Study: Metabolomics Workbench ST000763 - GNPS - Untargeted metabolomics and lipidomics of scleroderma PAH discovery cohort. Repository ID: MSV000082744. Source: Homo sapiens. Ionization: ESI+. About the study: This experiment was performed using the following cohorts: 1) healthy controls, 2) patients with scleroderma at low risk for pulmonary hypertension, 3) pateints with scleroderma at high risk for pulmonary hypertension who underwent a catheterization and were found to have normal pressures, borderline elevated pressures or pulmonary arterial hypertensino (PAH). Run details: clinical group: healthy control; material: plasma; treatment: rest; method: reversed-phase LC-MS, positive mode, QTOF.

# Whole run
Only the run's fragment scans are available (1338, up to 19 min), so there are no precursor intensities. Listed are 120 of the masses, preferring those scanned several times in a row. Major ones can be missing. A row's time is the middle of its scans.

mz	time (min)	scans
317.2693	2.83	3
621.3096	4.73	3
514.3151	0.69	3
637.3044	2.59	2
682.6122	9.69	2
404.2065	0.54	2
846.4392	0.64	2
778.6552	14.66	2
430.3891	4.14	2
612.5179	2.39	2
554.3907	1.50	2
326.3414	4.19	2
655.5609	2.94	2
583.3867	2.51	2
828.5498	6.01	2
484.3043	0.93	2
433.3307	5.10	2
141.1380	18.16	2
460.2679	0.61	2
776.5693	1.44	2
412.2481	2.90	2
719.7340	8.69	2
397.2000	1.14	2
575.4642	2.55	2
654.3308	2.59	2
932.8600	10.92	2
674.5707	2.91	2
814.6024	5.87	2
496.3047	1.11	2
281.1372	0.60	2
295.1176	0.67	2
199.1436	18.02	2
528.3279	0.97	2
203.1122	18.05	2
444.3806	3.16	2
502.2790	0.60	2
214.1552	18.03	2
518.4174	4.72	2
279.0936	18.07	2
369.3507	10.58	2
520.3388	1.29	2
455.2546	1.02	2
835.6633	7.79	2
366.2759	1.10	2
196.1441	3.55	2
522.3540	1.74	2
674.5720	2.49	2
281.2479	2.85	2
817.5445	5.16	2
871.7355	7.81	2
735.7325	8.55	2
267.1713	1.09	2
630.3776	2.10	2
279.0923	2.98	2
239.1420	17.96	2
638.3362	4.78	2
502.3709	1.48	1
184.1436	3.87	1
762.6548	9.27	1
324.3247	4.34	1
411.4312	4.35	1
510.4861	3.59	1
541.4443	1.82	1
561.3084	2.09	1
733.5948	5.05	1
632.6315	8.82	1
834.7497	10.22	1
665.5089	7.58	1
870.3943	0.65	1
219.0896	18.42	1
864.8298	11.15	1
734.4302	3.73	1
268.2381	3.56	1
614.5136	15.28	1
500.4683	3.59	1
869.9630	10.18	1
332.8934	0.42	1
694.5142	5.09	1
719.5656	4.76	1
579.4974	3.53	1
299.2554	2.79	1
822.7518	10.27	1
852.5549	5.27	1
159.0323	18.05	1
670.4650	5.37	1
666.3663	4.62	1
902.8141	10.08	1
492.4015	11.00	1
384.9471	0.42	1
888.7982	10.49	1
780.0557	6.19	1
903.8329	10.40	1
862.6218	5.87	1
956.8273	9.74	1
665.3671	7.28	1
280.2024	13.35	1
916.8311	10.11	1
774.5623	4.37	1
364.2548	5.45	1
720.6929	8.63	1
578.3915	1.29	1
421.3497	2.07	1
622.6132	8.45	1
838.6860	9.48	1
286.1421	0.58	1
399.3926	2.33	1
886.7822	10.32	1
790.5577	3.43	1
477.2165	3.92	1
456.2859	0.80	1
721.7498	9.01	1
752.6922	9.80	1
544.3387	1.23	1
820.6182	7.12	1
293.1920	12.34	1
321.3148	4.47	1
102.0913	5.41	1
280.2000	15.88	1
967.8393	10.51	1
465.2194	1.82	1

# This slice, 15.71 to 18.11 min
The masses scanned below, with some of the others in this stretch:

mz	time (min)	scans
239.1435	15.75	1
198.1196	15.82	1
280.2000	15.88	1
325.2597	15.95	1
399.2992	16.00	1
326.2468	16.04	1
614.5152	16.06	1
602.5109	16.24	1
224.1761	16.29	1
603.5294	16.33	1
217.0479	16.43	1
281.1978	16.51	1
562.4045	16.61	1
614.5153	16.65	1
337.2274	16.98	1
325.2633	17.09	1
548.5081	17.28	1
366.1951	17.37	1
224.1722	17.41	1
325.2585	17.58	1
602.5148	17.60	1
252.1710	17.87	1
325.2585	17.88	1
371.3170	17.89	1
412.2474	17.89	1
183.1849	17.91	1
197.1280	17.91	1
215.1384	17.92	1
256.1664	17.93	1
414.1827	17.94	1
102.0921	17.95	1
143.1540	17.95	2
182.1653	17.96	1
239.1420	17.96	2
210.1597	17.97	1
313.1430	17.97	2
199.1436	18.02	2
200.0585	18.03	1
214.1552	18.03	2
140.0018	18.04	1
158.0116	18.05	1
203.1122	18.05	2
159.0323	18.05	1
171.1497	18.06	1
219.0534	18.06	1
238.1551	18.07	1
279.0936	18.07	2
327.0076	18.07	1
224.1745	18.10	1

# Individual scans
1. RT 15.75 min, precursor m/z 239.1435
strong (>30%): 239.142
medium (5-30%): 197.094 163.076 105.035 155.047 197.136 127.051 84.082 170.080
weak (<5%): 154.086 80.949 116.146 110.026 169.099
No annotation.

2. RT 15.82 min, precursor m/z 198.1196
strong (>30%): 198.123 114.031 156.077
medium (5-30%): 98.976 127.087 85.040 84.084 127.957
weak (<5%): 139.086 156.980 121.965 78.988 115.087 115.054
By mass alone: 115.087 C5H11N2O+.

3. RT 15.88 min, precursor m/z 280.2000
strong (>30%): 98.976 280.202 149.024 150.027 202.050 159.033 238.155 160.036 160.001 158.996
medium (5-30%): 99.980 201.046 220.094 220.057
Neutral losses: C3H6 to 238.155.

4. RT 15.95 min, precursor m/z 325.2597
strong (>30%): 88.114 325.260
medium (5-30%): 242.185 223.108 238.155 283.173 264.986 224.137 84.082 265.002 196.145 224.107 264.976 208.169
By mass alone: 84.082 C5H10N+.

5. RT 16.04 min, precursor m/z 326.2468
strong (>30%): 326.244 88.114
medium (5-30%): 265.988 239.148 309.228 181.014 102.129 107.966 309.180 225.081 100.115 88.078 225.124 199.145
By mass alone: 102.129 C6H16N+.

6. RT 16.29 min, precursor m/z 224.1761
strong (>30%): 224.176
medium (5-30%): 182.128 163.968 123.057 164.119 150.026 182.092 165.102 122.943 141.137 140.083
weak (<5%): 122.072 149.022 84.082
By mass alone: 84.082 C5H10N+. Possible markers: 84.082 (lysine or pipecolate immonium).

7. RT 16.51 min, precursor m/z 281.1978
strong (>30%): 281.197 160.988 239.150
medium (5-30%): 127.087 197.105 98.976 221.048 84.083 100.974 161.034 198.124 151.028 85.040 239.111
By mass alone: 85.040 C3H5N2O+.

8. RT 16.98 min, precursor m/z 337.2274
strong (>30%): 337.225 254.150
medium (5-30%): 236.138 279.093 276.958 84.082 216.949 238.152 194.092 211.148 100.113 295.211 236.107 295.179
By mass alone: 100.113 C6H14N+, 84.082 C5H10N+. Possible markers: 84.082 (lysine or pipecolate immonium).

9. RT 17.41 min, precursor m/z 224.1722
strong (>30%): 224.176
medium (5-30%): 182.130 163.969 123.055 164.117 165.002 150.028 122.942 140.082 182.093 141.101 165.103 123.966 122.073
No confident match or formula.

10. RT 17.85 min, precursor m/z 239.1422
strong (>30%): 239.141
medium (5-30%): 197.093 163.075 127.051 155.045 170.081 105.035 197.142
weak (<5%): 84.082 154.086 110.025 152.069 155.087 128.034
Not annotated.

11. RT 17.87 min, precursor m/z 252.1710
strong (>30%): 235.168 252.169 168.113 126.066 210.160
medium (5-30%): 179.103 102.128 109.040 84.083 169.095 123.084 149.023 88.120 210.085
Neutral losses: C2H2O to 210.160. By mass alone: 102.128 C6H16N+.

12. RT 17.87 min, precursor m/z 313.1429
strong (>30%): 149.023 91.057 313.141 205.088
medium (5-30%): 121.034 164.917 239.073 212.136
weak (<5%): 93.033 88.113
Likely Benzyl butyl phthalate, CCCCOC(=O)c1ccccc1C(=O)OCc1ccccc1 or a close isomer (C19H20O4, [M+H]+). Class: Benzene and substituted derivatives. This scan alone may not settle the call.

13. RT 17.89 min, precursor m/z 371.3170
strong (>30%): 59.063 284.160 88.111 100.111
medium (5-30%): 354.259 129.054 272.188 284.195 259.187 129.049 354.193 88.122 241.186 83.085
Composition C22H43O4+; not identified further. This scan alone may not settle the call.

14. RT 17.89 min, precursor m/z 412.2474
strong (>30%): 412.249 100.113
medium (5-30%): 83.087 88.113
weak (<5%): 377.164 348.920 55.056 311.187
Candidate ion formulas, none certain: C25H34NO4+, score 0.77. The first would be C25H33NO4 as [M+H]+. Assuming C25H34NO4+: fragments: 100.113 C6H14N+, 88.113 C5H14N+, 83.087 C6H11+.

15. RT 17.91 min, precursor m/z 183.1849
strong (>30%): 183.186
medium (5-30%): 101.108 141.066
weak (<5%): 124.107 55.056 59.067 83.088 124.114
Ion C11H23N2+, likely [M+H]+ of C11H22N2; structure open.

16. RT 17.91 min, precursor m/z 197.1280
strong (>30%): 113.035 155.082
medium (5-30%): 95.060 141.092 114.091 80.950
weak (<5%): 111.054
Candidate ion formulas, none certain: C10H17N2O2+, score 0.88. Assuming C10H17N2O2+: peaks explained: 155.082 C7H11N2O2+, 141.092 C8H13O2+, 113.035 C4H5N2O2+, 95.060 C5H7N2+. Neutral losses: C3H6 to 155.082.

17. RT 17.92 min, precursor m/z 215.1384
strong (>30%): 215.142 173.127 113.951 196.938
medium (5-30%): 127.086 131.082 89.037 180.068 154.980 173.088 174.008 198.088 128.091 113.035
Unknown.

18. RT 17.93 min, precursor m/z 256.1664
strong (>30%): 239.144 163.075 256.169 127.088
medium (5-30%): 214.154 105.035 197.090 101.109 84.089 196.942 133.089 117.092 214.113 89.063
Best ion formula, uncertain: C12H22N3O3+. This scan alone may not settle the call.

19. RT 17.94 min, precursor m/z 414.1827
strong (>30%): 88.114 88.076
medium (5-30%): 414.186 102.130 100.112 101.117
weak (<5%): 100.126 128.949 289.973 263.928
By mass alone: 100.112 C6H14N+, 88.076 C4H10NO+.

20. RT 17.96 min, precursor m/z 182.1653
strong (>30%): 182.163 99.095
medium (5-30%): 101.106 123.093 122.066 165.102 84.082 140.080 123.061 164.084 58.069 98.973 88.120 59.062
Neutral losses: C3H9N to 123.093. By mass alone: 101.106 C5H13N2+.

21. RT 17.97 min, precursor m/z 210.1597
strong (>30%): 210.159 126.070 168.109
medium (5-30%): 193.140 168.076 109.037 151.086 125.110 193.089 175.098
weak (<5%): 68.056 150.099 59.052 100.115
Best ion formula, uncertain: C11H20N3O+. This scan alone may not settle the call.

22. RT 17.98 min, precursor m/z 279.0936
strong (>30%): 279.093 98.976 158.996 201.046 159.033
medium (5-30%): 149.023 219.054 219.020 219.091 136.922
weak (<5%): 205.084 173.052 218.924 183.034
Composition C18H16OP+; not identified further. Some main peaks are unassigned, so the spectrum may be mixed.

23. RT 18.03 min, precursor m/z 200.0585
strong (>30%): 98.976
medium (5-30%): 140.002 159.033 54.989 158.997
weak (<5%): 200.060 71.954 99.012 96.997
Probably not a sample metabolite as such: calcium adduct ion, CaC7H14NO3+.

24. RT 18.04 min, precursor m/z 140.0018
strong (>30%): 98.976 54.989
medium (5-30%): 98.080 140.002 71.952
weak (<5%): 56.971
Likely inorganic or metal-containing ion.

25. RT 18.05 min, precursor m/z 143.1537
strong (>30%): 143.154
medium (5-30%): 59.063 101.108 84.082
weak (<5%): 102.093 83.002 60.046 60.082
Ion C8H19N2+, likely [M+H]+ of C8H18N2; structure open.

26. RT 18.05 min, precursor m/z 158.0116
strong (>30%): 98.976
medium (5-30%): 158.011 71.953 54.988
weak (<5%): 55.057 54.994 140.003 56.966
Likely inorganic or metal-containing ion.

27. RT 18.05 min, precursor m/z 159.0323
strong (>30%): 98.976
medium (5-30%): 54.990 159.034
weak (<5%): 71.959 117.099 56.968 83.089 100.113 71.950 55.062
Likely inorganic or metal-containing ion.

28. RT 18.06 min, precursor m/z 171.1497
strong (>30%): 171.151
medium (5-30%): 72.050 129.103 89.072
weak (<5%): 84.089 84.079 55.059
Neutral losses: C3H6 to 129.103. By mass alone: 129.103 C6H13N2O+, 89.072 C3H9N2O+.

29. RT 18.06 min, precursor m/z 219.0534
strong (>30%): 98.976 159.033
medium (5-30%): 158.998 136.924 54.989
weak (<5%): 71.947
Likely metal adduct ion.

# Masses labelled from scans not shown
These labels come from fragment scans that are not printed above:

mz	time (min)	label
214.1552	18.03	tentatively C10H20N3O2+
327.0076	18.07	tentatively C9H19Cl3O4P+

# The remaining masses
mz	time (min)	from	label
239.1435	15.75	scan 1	unassigned
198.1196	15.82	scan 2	unassigned
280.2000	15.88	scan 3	unassigned
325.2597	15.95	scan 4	unassigned
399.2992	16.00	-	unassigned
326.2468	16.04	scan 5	unassigned
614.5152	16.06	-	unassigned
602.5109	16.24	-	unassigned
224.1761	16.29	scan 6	unassigned
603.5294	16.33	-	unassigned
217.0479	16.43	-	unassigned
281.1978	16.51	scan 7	unassigned
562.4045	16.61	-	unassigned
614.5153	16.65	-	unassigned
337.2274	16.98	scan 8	unassigned
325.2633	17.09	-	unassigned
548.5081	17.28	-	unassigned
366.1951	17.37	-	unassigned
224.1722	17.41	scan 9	unassigned
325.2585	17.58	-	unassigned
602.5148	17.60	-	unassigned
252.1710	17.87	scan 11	unassigned
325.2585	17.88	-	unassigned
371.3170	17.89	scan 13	probably C22H43O4+
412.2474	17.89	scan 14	unassigned
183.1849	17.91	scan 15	probably C11H22N2 [M+H]+
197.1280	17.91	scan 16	unassigned
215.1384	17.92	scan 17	unassigned
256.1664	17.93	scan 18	tentatively C12H22N3O3+
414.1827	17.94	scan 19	unassigned
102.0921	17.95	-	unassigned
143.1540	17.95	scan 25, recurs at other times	probably C8H18N2 [M+H]+ (perhaps background, or a peak's tail)
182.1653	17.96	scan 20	unassigned
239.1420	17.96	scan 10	unassigned
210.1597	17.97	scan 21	tentatively C11H20N3O+
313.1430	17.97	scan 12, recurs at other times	likely Benzyl butyl phthalate or an isomer, C19H20O4 [M+H]+, usually a lab contaminant (perhaps background, or a peak's tail)
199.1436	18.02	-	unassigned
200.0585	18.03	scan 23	probably a calcium adduct ion
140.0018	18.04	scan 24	probably an inorganic or metal-containing ion
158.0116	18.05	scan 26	probably an inorganic or metal-containing ion
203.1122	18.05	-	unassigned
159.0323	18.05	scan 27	probably an inorganic or metal-containing ion
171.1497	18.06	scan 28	unassigned
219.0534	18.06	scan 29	probably a metal adduct ion
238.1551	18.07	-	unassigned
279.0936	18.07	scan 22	probably C18H16OP+ (the spectrum may be mixed)
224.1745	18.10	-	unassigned